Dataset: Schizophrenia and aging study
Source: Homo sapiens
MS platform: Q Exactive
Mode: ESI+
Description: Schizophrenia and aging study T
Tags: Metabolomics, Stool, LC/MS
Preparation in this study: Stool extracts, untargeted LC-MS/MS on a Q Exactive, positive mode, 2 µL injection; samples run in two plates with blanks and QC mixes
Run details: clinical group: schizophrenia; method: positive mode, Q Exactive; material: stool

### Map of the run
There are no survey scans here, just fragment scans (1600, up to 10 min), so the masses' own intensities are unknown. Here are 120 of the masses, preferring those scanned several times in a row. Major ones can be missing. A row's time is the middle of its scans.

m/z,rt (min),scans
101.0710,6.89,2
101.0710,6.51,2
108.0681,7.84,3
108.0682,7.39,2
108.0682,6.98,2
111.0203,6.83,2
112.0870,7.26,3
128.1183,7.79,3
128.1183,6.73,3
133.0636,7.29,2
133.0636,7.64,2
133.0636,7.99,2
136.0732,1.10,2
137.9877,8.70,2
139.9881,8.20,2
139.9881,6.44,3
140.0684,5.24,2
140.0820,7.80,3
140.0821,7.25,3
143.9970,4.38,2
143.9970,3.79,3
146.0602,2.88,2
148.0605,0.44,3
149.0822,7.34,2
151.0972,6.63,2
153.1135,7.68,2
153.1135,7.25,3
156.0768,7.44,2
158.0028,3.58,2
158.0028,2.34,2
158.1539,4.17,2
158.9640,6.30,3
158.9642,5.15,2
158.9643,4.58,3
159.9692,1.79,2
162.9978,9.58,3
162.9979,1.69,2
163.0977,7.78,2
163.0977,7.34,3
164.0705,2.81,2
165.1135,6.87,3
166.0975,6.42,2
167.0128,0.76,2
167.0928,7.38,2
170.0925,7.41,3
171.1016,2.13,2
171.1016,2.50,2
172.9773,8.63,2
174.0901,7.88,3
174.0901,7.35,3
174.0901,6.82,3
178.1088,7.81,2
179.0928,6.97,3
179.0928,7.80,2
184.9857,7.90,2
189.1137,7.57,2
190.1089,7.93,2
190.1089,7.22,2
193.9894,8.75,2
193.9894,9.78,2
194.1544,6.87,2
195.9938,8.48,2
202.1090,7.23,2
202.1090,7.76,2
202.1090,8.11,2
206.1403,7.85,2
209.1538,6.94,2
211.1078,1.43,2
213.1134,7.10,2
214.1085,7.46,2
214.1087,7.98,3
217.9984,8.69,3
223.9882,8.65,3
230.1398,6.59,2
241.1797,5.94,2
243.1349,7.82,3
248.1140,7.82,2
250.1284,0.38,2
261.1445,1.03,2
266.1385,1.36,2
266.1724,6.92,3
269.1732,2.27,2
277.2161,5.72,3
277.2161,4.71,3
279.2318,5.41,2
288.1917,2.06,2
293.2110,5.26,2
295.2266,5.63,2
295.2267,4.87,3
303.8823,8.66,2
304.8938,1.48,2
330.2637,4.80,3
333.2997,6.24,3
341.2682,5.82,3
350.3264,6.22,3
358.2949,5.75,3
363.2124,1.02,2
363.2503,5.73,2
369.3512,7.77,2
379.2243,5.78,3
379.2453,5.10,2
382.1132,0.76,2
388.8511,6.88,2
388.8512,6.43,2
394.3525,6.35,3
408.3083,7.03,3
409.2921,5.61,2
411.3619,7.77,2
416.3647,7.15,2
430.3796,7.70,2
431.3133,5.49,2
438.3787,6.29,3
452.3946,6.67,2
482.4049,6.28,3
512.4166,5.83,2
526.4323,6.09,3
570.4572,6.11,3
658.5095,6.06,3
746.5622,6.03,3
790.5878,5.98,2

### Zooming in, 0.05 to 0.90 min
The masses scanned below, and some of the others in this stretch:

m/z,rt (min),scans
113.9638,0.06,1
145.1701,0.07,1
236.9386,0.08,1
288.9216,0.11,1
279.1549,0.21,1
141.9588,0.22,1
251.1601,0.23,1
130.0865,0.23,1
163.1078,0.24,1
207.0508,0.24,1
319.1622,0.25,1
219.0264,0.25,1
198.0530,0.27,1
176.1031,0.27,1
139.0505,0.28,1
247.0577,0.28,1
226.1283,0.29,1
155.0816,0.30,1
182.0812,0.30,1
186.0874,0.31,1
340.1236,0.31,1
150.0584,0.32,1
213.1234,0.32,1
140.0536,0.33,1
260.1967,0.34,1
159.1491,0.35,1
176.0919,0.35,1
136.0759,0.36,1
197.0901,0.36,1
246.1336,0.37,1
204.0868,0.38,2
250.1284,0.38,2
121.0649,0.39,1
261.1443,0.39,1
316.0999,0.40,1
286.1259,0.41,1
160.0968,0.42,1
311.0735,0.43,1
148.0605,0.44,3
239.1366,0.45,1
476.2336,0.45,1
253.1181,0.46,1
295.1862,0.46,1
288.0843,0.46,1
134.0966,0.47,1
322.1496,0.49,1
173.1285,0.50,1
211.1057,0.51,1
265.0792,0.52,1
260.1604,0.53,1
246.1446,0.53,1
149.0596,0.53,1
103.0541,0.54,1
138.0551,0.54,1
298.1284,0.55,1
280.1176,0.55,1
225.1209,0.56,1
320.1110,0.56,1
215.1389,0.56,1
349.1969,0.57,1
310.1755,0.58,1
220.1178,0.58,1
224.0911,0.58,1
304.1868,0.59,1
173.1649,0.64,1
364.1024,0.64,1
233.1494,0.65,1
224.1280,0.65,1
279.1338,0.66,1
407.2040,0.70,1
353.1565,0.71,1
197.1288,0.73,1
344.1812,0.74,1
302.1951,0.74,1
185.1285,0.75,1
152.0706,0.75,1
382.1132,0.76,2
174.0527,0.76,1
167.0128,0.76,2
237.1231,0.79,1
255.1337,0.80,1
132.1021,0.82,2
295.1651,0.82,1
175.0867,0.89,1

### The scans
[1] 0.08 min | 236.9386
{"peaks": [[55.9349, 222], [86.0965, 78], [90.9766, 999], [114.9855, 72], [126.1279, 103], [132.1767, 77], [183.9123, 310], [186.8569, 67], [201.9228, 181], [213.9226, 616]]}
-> Reads as inorganic or metal-containing ion. Estimated probability 0.80.

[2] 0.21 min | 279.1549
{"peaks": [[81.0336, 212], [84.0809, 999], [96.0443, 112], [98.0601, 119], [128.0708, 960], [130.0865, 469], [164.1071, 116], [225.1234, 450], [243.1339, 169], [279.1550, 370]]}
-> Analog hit: fructosyl-lysine | NC(CCCCNCC(=O)C(O)C(O)C(O)CO)C(=O)O | [M+H]+ | delta -30.0106 | -CH2O. Ion C11H23N2O6+, neutral C11H22N2O6. The link is tentative.
Annotated peaks:
279.1550 precursor
243.1339 C11H19N2O4+ (loss of 2 H2O)
225.1234 C11H17N2O3+ (loss of 3 H2O)
164.1071 C10H14NO+
130.0865 C6H12NO2+ (loss of C5H11NO4)
128.0708 C6H10NO2+ (loss of C5H13NO4)
98.0601 C5H8NO+ (loss of C6H15NO5)
96.0443 C5H6NO+
84.0809 C5H10N+ (loss of C6H13NO6)
81.0336 C5H5O+

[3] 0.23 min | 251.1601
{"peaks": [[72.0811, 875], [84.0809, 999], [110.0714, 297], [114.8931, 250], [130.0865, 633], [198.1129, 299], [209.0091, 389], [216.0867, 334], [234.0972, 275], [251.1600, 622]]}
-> C10H23N2O5+; most likely C10H22N2O5 as [M+H]+. No structure assigned. Estimated probability 0.94.
Annotated peaks:
251.1600 precursor
198.1129 C10H16NO3+ (loss of 2 H2O + NH3)
130.0865 C6H12NO2+ (loss of C4H11NO3)
84.0809 C5H10N+ (loss of C5H13NO5)
72.0811 C4H10N+ (loss of C6H13NO5)

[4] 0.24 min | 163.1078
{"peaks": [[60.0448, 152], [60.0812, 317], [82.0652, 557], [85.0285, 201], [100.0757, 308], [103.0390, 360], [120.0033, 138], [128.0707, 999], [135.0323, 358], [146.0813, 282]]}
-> Best ion formula, uncertain: C6H15N2O3+. This ion alone may not settle the call. Estimated probability 0.70.
Annotated peaks:
146.0813 C6H12NO3+ (loss of NH3)
128.0707 C6H10NO2+ (loss of H2O + NH3)
103.0390 C4H7O3+ (loss of C2H8N2)
100.0757 C5H10NO+ (loss of CH5NO2)
85.0285 C4H5O2+
82.0652 C5H8N+
60.0812 C3H10N+ (loss of C3H5NO3)
60.0448 C2H6NO+ (loss of C4H9NO2)

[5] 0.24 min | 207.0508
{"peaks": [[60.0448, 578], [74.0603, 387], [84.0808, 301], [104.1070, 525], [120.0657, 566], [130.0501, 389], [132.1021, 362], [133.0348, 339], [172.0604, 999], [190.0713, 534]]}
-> Low-mass fragments fit 172.0604 C7H10NO4+, 130.0501 C5H8NO3+, 60.0448 C2H6NO+.

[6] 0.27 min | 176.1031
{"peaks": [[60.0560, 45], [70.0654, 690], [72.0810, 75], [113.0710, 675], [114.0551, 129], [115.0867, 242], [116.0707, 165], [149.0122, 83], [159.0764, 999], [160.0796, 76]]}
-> Neutral formula C6H13N3O3 ([M+H]+); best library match Citrulline, SMILES NC(=O)NCCCC(N)C(=O)O.
Annotated peaks:
159.0764 C6H11N2O3+ (loss of NH3)
116.0707 C5H10NO2+ (piece *CCCC(N)C(=O)O)
115.0867 C5H11N2O+ (loss of CH3NO2)
114.0551 C5H8NO2+ (loss of CH6N2O)
113.0710 C5H9N2O+ (loss of CH5NO2)
70.0654 C4H8N+ (loss of C2H6N2O3)

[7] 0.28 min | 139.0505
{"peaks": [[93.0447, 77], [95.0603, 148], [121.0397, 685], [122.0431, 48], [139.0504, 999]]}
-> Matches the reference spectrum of Urocanic acid. Formula C6H6N2O2, ion [M+H]+, structure n1c[nH]cc1C=CC(=O)O. (Azoles).
Annotated peaks:
139.0504 precursor
121.0397 C6H5N2O+ (loss of H2O)
95.0603 C5H7N2+ (loss of CO2)
93.0447 C5H5N2+ (loss of CH2O2)

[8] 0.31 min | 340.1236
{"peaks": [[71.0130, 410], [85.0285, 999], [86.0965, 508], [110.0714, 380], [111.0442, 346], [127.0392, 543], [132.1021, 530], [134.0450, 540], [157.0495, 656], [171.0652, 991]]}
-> Best ion formula, uncertain: C12H22NO10+. Estimated probability 0.78.
Annotated peaks:
171.0652 C8H11O4+ (loss of C4H11NO6)
157.0495 C7H9O4+ (loss of C5H13NO6)
127.0392 C6H7O3+
111.0442 C6H7O2+
85.0285 C4H5O2+
71.0130 C3H3O2+

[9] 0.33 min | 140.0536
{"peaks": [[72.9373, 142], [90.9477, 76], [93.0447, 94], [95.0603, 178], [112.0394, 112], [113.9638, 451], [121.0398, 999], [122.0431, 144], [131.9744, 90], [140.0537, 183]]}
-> C6H7N2O2+; most likely C6H6N2O2 as [M+H]+. No structure assigned. The selected precursor is its M+1 isotope peak. Estimated probability 0.86.

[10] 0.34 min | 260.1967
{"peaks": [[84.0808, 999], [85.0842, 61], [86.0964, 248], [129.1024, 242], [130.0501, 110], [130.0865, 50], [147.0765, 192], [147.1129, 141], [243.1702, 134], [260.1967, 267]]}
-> [M+H]+ of C12H25N3O3; a weak lead is H-Lys-Leu-OH, CC(C)CC(NC(=O)C(N)CCCCN)C(=O)O or something close to it. Estimated probability 0.56. Class: Carboxylic acids and derivatives.
Annotated peaks:
260.1967 precursor
243.1702 C12H23N2O3+ (loss of NH3)
147.1129 C6H15N2O2+ (loss of C6H11NO)
147.0765 C5H11N2O3+ (loss of C7H15N)
130.0865 C6H12NO2+ (loss of C6H14N2O)
130.0501 C5H8NO3+ (loss of C7H18N2)
129.1024 C6H13N2O+ (loss of C6H13NO2)
86.0964 C5H12N+ (loss of C7H14N2O3)
84.0808 C5H10N+ (loss of C7H16N2O3)

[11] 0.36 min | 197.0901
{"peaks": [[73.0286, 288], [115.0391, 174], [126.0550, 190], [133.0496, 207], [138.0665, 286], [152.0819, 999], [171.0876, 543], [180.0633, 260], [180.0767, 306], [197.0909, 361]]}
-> Best ion formula, uncertain: C7H14N2NaO3+. This ion alone may not settle the call. Estimated probability 0.73.
Annotated peaks:
197.0909 precursor
180.0633 C7H11NNaO3+ (loss of NH3)
126.0550 C6H8NO2+
115.0391 C5H7O3+ (loss of C2H7N2Na)
73.0286 C3H5O2+ (loss of C4H9N2NaO)

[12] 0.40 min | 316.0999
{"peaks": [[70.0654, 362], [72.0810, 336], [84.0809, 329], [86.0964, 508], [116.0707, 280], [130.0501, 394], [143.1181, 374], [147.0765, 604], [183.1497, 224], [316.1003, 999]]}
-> Ion formula C11H19NNaO8+; adduct and structure open. Estimated probability 0.97. Class: Organooxygen compounds. This ion alone may not settle the call.
Annotated peaks:
316.1003 precursor
130.0501 C5H8NO3+ (loss of C6H11NaO5)
116.0707 C5H10NO2+
86.0964 C5H12N+
84.0809 C5H10N+
72.0810 C4H10N+
70.0654 C4H8N+

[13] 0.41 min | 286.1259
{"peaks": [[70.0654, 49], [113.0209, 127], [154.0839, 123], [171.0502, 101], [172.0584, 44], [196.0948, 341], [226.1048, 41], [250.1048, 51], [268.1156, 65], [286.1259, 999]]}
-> Ion formula C11H21NNaO6+; adduct and structure open. Estimated probability 0.94.
Annotated peaks:
286.1259 precursor
268.1156 C11H19NNaO5+ (loss of H2O)
226.1048 C9H17NNaO4+ (loss of C2H4O2)
196.0948 C8H15NNaO3+ (loss of C3H6O3)
172.0584 C5H11NNaO4+ (loss of C6H10O2)
154.0839 C6H13NNaO2+ (loss of C5H8O4)
113.0209 C3H6NaO3+ (loss of C8H15NO3)
70.0654 C4H8N+

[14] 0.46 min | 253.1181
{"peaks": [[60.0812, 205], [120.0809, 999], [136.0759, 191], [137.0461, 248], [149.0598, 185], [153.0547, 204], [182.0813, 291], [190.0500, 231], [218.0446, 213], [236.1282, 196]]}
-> C12H17N2O4+; most likely C12H16N2O4 as [M+H]+. No structure assigned. Estimated probability 0.97.
Annotated peaks:
190.0500 C10H8NO3+
182.0813 C9H12NO3+ (loss of C3H5NO)
153.0547 C8H9O3+ (loss of C4H8N2O)
149.0598 C9H9O2+ (loss of C3H8N2O2)
136.0759 C8H10NO+ (loss of C4H7NO3)
120.0809 C8H10N+ (loss of C4H7NO4)
60.0812 C3H10N+ (loss of C9H7NO4)
Chance of each structure for C12H16N2O4 [M+H]+:
H-Phe-Ser-OH, NC(Cc1ccccc1)C(=O)NC(CO)C(=O)O, p=0.09
CC(N)C(=O)NC(Cc1ccc(O)cc1)C(=O)O, p=0.05
something else, p=0.86

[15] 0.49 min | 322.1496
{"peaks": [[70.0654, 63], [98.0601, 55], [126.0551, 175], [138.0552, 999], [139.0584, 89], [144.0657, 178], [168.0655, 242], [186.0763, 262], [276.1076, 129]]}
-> C13H24NO8+; most likely C13H23NO8 as [M+H]+. No structure assigned. Estimated probability 0.97. Class: Organooxygen compounds.
Annotated peaks:
276.1076 C11H18NO7+ (loss of C2H6O)
186.0763 C8H12NO4+ (loss of C5H12O4)
168.0655 C8H10NO3+
144.0657 C6H10NO3+ (loss of C7H14O5)
138.0552 C7H8NO2+
126.0551 C6H8NO2+ (loss of C7H16O6)
98.0601 C5H8NO+
70.0654 C4H8N+

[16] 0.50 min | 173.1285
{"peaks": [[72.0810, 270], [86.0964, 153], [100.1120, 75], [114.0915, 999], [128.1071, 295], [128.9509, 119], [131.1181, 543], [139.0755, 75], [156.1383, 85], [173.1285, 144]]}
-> Ion formula C8H17N2O2+; adduct and structure open. Estimated probability 1.00. Class: Carboxylic acids and derivatives. Possibly formed in the source.
Annotated peaks:
173.1285 precursor
131.1181 C6H15N2O+ (loss of C2H2O)
128.1071 C7H14NO+ (loss of CH3NO)
114.0915 C6H12NO+ (loss of C2H5NO)
100.1120 C6H14N+ (loss of C2H3NO2)
86.0964 C5H12N+ (loss of C3H5NO2)
72.0810 C4H10N+ (loss of C4H7NO2)

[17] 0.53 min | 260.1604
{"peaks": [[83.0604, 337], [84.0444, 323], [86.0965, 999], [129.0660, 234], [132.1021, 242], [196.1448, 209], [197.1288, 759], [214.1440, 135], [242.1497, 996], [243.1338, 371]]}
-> C11H22N3O4+; most likely C11H21N3O4 as [M+H]+. No structure assigned. Estimated probability 0.99.
Annotated peaks:
243.1338 C11H19N2O4+ (loss of NH3)
242.1497 C11H20N3O3+ (loss of H2O)
197.1288 C10H17N2O2+ (loss of CH5NO2)
196.1448 C10H18N3O+ (loss of CH2O2 + H2O)
132.1021 C6H14NO2+ (loss of C5H8N2O2)
129.0660 C5H9N2O2+ (loss of C6H13NO2)
86.0965 C5H12N+ (loss of C6H10N2O4)
84.0444 C4H6NO+ (loss of C7H16N2O3)
83.0604 C4H7N2+ (loss of C7H15NO4)
Chance of each structure for C11H21N3O4 [M+H]+:
Gln-Ile, CCC(C)C(NC(=O)C(N)CCC(N)=O)C(=O)O, p=0.10
Gln-Leu, CC(C)CC(NC(=O)C(N)CCC(N)=O)C(=O)O, p=0.06
something else, p=0.84

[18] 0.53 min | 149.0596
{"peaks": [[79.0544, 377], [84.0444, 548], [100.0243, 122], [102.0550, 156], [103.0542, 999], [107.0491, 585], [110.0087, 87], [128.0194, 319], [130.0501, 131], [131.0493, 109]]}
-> C9H9O2+; most likely C9H8O2 as [M+H]+. No structure assigned. Estimated probability 0.98.
Annotated peaks:
131.0493 C9H7O+ (loss of H2O)
107.0491 C7H7O+ (loss of C2H2O)
103.0542 C8H7+ (loss of CH2O2)
79.0544 C6H7+ (loss of C3H2O2)

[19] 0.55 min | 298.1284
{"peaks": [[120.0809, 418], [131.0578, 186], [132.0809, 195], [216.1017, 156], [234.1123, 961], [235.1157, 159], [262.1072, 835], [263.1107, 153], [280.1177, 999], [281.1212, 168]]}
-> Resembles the [M+H]+ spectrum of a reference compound (O=CC(NC(Cc1ccccc1)C(=O)O)C(O)C(O)C(O)CO, m/z 328.1391); the precursor differs by -CH2O. So [M+H]+ of C14H19NO6. Treat the relationship as a lead only.
Annotated peaks:
280.1177 C14H18NO5+ (loss of H2O)
262.1072 C14H16NO4+ (loss of 2 H2O)
234.1123 C13H16NO3+ (loss of CH2O2 + H2O)
216.1017 C13H14NO2+
132.0809 C9H10N+ (loss of C5H10O6)
120.0809 C8H10N+ (loss of C6H10O6)

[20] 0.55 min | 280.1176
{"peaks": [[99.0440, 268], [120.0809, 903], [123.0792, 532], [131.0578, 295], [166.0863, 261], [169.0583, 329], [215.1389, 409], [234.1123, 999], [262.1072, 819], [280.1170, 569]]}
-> Elutes with scan 19, and together they fit one molecule, C14H19NO6, as [M+H]+ there and [M+H-H2O]+ here. So this ion is probably C14H18NO5+.
Annotated peaks:
280.1170 precursor
262.1072 C14H16NO4+ (loss of H2O)
234.1123 C13H16NO3+ (loss of CH2O2)
166.0863 C9H12NO2+ (loss of C5H6O3)
120.0809 C8H10N+ (loss of C6H8O5)
99.0440 C5H7O2+ (loss of C9H11NO3)

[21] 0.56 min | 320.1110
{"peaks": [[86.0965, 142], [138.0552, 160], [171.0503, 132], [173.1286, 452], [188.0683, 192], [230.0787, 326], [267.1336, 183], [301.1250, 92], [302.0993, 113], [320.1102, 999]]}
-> Comes out with scan 19, and together they fit one molecule, C14H19NO6, as [M+H]+ there and [M+Na]+ here. The ion is then C14H19NNaO6+.
Annotated peaks:
320.1102 precursor
302.0993 C14H17NNaO5+ (loss of H2O)
230.0787 C11H13NNaO3+ (loss of C3H6O3)
188.0683 C9H11NNaO2+ (loss of C5H8O4)
138.0552 C7H8NO2+ (loss of C7H11NaO4)
86.0965 C5H12N+
Chance of each structure for C14H19NO6 [M+Na]+:
O=C(O)C(Cc1ccccc1)NCC(=O)C(O)C(O)CO, p=0.15
O=CC(NC(Cc1ccccc1)C(=O)O)C(O)C(O)CO (in silico), p=0.05
something else, p=0.80

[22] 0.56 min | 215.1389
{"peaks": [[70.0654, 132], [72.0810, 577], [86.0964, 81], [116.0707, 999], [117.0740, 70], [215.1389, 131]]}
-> Level 2: Valylproline | C10H18N2O3 | [M+H]+ | C1CCC(C(=O)O)N1C(=O)C(N)C(C)C.
Annotated peaks:
215.1389 precursor
116.0707 C5H10NO2+ (piece *N1CCCC1C(=O)O)
86.0964 C5H12N+ (loss of C5H7NO3)
72.0810 C4H10N+ valine immonium
70.0654 C4H8N+ pyrrolinium (proline/pyrrolidine immonium)

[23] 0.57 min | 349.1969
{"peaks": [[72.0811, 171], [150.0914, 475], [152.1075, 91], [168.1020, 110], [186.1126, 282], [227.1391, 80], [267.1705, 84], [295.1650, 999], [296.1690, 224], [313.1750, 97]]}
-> C15H29N2O7+; most likely C15H28N2O7 as [M+H]+. No structure assigned. Estimated probability 0.91.
Annotated peaks:
295.1650 C15H23N2O4+ (loss of 3 H2O)
267.1705 C14H23N2O3+
227.1391 C11H19N2O3+ (loss of C4H10O4)
186.1126 C9H16NO3+ (loss of C6H13NO4)
168.1020 C9H14NO2+ (loss of C6H15NO5)
152.1075 C9H14NO+ (loss of C6H15NO6)
150.0914 C9H12NO+
72.0811 C4H10N+

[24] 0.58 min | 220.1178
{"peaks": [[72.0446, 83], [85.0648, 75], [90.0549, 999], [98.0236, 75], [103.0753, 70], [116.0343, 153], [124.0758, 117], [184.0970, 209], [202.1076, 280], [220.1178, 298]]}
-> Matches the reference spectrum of pantothenic acid. Formula C9H17NO5, ion [M+H]+, structure CC(C)(CO)C(O)C(=O)NCCC(=O)O.
Annotated peaks:
220.1178 precursor
202.1076 C9H16NO4+ (loss of H2O)
184.0970 C9H14NO3+ (loss of 2 H2O)
124.0758 C7H10NO+
116.0343 C4H6NO3+ (piece *C(=O)NCCC(=O)O)
103.0753 C5H11O2+ (piece *C(O)C(C)(C)CO)
98.0236 C4H4NO2+
90.0549 C3H8NO2+ (loss of C6H10O3)
85.0648 C5H9O+ (loss of C4H9NO4)
72.0446 C3H6NO+ (loss of C6H12O4)

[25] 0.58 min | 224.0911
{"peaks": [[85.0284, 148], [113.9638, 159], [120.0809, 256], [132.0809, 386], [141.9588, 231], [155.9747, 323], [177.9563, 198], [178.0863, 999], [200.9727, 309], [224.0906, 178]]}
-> C11H14NO4+; most likely C11H13NO4 as [M+H]+. No structure assigned. Estimated probability 0.93.
Annotated peaks:
224.0906 precursor
178.0863 C10H12NO2+ (loss of CH2O2)
132.0809 C9H10N+ (loss of C2H4O4)
120.0809 C8H10N+ (loss of C3H4O4)
85.0284 C4H5O2+ (loss of C7H9NO2)

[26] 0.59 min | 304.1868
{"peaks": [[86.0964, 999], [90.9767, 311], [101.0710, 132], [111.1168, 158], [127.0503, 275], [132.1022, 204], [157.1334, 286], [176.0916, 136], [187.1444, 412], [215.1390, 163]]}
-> Best ion formula, uncertain: C13H26N3O5+. This ion alone may not settle the call. Estimated probability 0.71.
Annotated peaks:
215.1390 C10H19N2O3+ (loss of C3H7NO2)
187.1444 C9H19N2O2+ (loss of C4H7NO3)
176.0916 C7H14NO4+ (loss of C6H12N2O)
157.1334 C8H17N2O+ (loss of C5H9NO4)
132.1022 C6H14NO2+ (loss of C7H12N2O3)
127.0503 C5H7N2O2+ (loss of C8H19NO3)
111.1168 C8H15+ (loss of C5H11N3O5)
101.0710 C4H9N2O+
86.0964 C5H12N+

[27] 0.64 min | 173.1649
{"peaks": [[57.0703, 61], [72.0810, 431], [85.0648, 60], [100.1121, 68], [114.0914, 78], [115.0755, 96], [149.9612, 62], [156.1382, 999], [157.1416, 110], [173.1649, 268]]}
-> C9H21N2O+; most likely C9H20N2O as [M+H]+. No structure assigned. Estimated probability 0.95. Class: Carboximidic acids and derivatives.
Annotated peaks:
173.1649 precursor
156.1382 C9H18NO+ (loss of NH3)
114.0914 C6H12NO+ (loss of C3H9N)
100.1121 C6H14N+ (loss of C3H7NO)
85.0648 C5H9O+ (loss of C4H12N2)
72.0810 C4H10N+ (loss of C5H11NO)
57.0703 C4H9+ (loss of C5H12N2O)

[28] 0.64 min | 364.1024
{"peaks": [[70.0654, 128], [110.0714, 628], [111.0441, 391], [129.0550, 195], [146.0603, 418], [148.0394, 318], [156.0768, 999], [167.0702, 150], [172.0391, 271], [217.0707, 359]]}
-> Ion formula C17H18NO8+; adduct and structure open. This ion alone may not settle the call. Estimated probability 0.95.
Annotated peaks:
217.0707 C9H13O6+ (loss of C8H5NO2)
172.0391 C10H6NO2+ (loss of C7H12O6)
167.0702 C9H11O3+ (loss of C8H7NO5)
148.0394 C8H6NO2+
146.0603 C9H8NO+
129.0550 C6H9O3+
111.0441 C6H7O2+
70.0654 C4H8N+

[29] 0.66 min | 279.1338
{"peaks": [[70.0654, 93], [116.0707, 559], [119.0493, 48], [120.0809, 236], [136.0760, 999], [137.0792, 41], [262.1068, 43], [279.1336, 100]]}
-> [M+H]+, C14H18N2O4, NC(Cc1ccc(O)cc1)C(=O)N1CCCC1C(=O)O, tyrosyl-proline [level 2] No standard was run, so an isomer is possible. (Organic acids and derivatives > Carboxylic acids and derivatives).
Annotated peaks:
279.1336 precursor
262.1068 C14H16NO4+ (loss of NH3)
136.0760 C8H10NO+ tyrosine immonium
120.0809 C8H10N+ phenylalanine immonium
119.0493 C8H7O+ (loss of C6H12N2O3)
116.0707 C5H10NO2+ (piece *N1CCCC1C(=O)O)
70.0654 C4H8N+ pyrrolinium (proline/pyrrolidine immonium)

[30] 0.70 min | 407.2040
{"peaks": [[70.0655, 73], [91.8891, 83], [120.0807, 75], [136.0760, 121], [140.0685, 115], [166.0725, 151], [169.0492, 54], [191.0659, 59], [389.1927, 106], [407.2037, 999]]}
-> Mass differences fit H2O to 389.1927. Low-mass fragments fit 166.0725 C6H8N5O+, 136.0760 C8H10NO+, 120.0807 C8H10N+, 70.0655 C4H8N+.

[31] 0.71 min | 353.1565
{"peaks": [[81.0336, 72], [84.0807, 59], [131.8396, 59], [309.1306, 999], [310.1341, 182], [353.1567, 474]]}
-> Low-mass fragments fit 84.0807 C5H10N+, 81.0336 C5H5O+.

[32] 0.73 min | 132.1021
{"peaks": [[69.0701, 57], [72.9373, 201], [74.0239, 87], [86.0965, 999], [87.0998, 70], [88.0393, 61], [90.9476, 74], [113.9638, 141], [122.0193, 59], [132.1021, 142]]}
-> C6H14NO2+; most likely C6H13NO2 as [M+H]+. No structure assigned. Estimated probability 0.99. Class: Carboxylic acids and derivatives.
Annotated peaks:
132.1021 precursor
88.0393 C3H6NO2+ (loss of C3H8)
86.0965 C5H12N+ (loss of CH2O2)
74.0239 C2H4NO2+ (loss of C4H10)
69.0701 C5H9+ (loss of CH5NO2)
Chance of each structure for C6H13NO2 [M+H]+:
Leucine, CC(C)CC(N)C(=O)O, p=0.15
Isoleucine, CCC(C)C(N)C(=O)O, p=0.12
Norleucine, CCCCC(N)C(=O)O, p=0.05
something else, p=0.68

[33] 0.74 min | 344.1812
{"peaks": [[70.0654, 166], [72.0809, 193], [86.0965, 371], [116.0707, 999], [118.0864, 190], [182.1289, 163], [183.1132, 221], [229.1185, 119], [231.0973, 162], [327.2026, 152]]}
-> [M+H]+ of C15H25N3O6; a weak lead is Leu-Asp-Pro, CC(C)CC(N)C(=O)NC(CC(=O)O)C(=O)N1CCCC1C(=O)O or something close to it. Estimated probability 0.51.
Annotated peaks:
231.0973 C9H15N2O5+ (loss of C6H11NO)
229.1185 C10H17N2O4+ (loss of C5H9NO2)
183.1132 C9H15N2O2+ (loss of C6H11NO4)
182.1289 C9H16N3O+ (loss of C6H10O5)
118.0864 C5H12NO2+
116.0707 C5H10NO2+
86.0965 C5H12N+
72.0809 C4H10N+
70.0654 C4H8N+
Chance of each structure for C15H25N3O6 [M+H]+:
Leu-Asp-Pro, CC(C)CC(N)C(=O)NC(CC(=O)O)C(=O)N1CCCC1C(=O)O, p=0.17
Ile-Asp-Pro, CCC(C)C(N)C(=O)NC(CC(=O)O)C(=O)N1CCCC1C(=O)O, p=0.06
something else, p=0.77

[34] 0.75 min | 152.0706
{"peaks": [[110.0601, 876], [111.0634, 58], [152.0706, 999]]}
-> Ion formula C8H10NO2+; adduct and structure open. Estimated probability 1.00.
Annotated peaks:
152.0706 precursor
110.0601 C6H8NO+ (loss of C2H2O)

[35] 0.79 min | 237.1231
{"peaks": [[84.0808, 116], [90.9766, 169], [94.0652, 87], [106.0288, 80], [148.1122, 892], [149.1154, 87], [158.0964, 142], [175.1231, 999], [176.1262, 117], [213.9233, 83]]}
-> Ion formula C12H17N2O3+; adduct and structure open. Estimated probability 0.98.
Annotated peaks:
175.1231 C11H15N2+ (loss of CH2O3)
158.0964 C11H12N+ (loss of CH5NO3)
148.1122 C10H14N+ (loss of C2H3NO3)
106.0288 C6H4NO+ (loss of C6H13NO2)
94.0652 C6H8N+ (loss of C6H9NO3)
84.0808 C5H10N+ (loss of C7H7NO3)
Chance of each structure for C12H18N2O4 [M+H-H2O]+:
pyrraline, NC(CCCCn1c(C=O)ccc1CO)C(=O)O, p=0.15
something else, p=0.85

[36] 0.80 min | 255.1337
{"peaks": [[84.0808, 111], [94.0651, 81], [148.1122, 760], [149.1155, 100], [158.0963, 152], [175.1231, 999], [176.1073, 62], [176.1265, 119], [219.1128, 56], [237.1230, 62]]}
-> Tentatively pyrraline, NC(CCCCn1c(C=O)ccc1CO)C(=O)O (C12H18N2O4, [M+H]+). Estimated probability 0.69. Class: Carboxylic acids and derivatives.
Annotated peaks:
237.1230 C12H17N2O3+ (loss of H2O)
219.1128 C12H15N2O2+ (loss of 2 H2O)
176.1073 C11H14NO+ (loss of CH5NO3)
175.1231 C11H15N2+ (loss of CH4O4)
158.0963 C11H12N+
148.1122 C10H14N+ (loss of C2H5NO4)
94.0651 C6H8N+ (loss of C6H11NO4)
84.0808 C5H10N+ (loss of C7H9NO4)
Chance of each structure for C12H18N2O4 [M+H]+:
pyrraline, NC(CCCCn1c(C=O)ccc1CO)C(=O)O, p=0.69
NC(CCCCc1cc(CO)[nH]c1C=O)C(=O)O, p=0.04
something else, p=0.27

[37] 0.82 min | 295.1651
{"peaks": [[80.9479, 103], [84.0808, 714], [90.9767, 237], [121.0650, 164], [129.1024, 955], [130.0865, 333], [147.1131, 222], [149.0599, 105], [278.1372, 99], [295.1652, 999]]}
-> C15H23N2O4+; most likely C15H22N2O4 as [M+H]+. No structure assigned. Estimated probability 0.99.
Annotated peaks:
295.1652 precursor
149.0599 C9H9O2+ (loss of C6H14N2O2)
147.1131 C6H15N2O2+ (loss of C9H8O2)
130.0865 C6H12NO2+ (loss of C9H11NO2)
129.1024 C6H13N2O+ (loss of C9H10O3)
121.0650 C8H9O+ (loss of C7H14N2O3)
84.0808 C5H10N+
Chance of each structure for C15H22N2O4 [M+H]+:
COc1cccc(CC(=O)NC(CCCCN)C(=O)O)c1 (in silico), p=0.15
something else, p=0.85

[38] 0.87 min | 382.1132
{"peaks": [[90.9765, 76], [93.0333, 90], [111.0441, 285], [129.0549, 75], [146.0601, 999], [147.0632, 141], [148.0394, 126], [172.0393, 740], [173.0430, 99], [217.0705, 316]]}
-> C17H20NO9+; most likely C17H19NO9 as [M+H]+. No structure assigned. Estimated probability 0.97.
Annotated peaks:
217.0705 C9H13O6+ (loss of C8H7NO3)
172.0393 C10H6NO2+
148.0394 C8H6NO2+
146.0601 C9H8NO+
129.0549 C6H9O3+
111.0441 C6H7O2+
93.0333 C6H5O+
Chance of each structure for C17H19NO9 [M+H]+:
O=C(CC1(O)C(=O)Nc2ccccc21)OC1CC(O)(C(=O)O)CC(O)C1O (in silico), p=0.20
something else, p=0.80

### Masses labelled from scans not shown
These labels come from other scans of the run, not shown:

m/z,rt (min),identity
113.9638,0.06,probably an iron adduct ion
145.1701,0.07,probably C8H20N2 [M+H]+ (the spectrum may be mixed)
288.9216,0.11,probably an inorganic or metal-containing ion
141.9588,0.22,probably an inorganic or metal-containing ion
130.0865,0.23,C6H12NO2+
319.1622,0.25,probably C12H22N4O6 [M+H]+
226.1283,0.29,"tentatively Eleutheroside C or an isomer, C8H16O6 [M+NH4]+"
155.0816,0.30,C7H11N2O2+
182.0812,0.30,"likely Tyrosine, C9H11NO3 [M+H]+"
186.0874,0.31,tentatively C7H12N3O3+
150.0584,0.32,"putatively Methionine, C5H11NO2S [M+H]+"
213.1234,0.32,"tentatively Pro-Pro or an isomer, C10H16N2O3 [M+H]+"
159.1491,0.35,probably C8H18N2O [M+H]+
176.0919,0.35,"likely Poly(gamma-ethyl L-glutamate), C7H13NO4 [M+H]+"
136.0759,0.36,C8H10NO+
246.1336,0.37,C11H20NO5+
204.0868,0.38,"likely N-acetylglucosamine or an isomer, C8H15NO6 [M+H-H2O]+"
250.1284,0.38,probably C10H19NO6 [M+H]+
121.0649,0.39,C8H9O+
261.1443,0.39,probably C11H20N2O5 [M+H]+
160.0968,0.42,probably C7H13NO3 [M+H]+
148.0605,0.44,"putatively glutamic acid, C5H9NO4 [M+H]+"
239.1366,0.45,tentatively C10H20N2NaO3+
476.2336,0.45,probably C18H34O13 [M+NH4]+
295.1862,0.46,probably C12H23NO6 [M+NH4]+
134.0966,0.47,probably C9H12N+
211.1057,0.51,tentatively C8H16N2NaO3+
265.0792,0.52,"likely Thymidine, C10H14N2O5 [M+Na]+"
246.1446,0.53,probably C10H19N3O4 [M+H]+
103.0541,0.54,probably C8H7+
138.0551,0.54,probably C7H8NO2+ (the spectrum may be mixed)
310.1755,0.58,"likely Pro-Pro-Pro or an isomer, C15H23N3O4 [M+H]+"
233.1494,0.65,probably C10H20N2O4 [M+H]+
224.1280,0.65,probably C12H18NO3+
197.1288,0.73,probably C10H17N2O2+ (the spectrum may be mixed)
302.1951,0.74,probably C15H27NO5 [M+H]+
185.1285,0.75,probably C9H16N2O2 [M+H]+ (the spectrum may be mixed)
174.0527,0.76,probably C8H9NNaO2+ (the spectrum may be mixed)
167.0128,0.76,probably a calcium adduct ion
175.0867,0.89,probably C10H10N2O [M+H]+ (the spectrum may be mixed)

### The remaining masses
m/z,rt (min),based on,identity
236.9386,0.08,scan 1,probably an inorganic or metal-containing ion
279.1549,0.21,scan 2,probably C11H22N2O6 [M+H]+
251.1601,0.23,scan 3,probably C10H22N2O5 [M+H]+
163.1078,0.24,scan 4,tentatively C6H15N2O3+
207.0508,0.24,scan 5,not assigned
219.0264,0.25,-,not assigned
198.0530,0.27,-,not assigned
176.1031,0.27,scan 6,"putatively Citrulline, C6H13N3O3 [M+H]+"
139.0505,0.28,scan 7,"putatively Urocanic acid, C6H6N2O2 [M+H]+"
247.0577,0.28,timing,probably [M+K]+ of the molecule that gives 226.1283 (tentatively Eleutheroside C or an isomer)
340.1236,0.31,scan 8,tentatively C12H22NO10+
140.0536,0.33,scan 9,perhaps an isotope peak of C6H7N2O2+
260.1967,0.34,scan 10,"tentatively H-Lys-Leu-OH or an isomer, C12H25N3O3 [M+H]+"
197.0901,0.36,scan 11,tentatively C7H14N2NaO3+
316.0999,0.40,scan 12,probably C11H19NNaO8+
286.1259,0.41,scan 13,C11H21NNaO6+
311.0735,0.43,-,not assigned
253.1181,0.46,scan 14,probably C12H16N2O4 [M+H]+
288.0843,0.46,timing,probably [M+K]+ of the molecule that gives 250.1284 (C10H19NO6)
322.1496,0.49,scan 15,probably C13H23NO8 [M+H]+
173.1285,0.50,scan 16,C8H17N2O2+
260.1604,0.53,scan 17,probably C11H21N3O4 [M+H]+
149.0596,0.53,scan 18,probably C9H8O2 [M+H]+
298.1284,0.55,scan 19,probably C14H19NO6 [M+H]+
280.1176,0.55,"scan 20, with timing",probably [M+H-H2O]+ of the molecule that gives 298.1284 (C14H19NO6)
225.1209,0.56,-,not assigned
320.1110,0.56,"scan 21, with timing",probably [M+Na]+ of the molecule that gives 298.1284 (C14H19NO6)
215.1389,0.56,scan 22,"putatively Valylproline, C10H18N2O3 [M+H]+"
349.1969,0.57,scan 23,probably C15H28N2O7 [M+H]+
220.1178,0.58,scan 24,"putatively pantothenic acid, C9H17NO5 [M+H]+"
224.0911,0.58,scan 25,probably C11H13NO4 [M+H]+
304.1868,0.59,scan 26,tentatively C13H26N3O5+
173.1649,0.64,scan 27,probably C9H20N2O [M+H]+
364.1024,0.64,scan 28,probably C17H18NO8+
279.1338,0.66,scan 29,"putatively tyrosyl-proline, C14H18N2O4 [M+H]+"
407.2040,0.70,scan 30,not assigned
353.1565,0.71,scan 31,not assigned
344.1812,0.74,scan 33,"tentatively Leu-Asp-Pro or an isomer, C15H25N3O6 [M+H]+"
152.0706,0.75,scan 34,C8H10NO2+
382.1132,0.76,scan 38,probably C17H19NO9 [M+H]+
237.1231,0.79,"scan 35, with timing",probably [M+H-H2O]+ of the molecule that gives 255.1337 (tentatively pyrraline)
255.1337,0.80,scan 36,"tentatively pyrraline, C12H18N2O4 [M+H]+"
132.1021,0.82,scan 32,probably C6H13NO2 [M+H]+
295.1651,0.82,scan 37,probably C15H22N2O4 [M+H]+

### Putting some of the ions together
- At 0.29 min, 2 masses probably come from one molecule, tentatively Eleutheroside C or an isomer (C8H16O6): 226.1283 [M+NH4]+ and 247.0577 [M+K]+.
- At 0.38 min, 2 masses probably come from one molecule, C10H19NO6: 250.1284 [M+H]+ and 288.0843 [M+K]+.
- At 0.55 min, 3 masses probably come from one molecule, C14H19NO6: 298.1284 [M+H]+, 320.1110 [M+Na]+ and 280.1176 [M+H-H2O]+.
- At 0.80 min, 2 masses probably come from one molecule, tentatively pyrraline (C12H18N2O4): 255.1337 [M+H]+ and 237.1231 [M+H-H2O]+.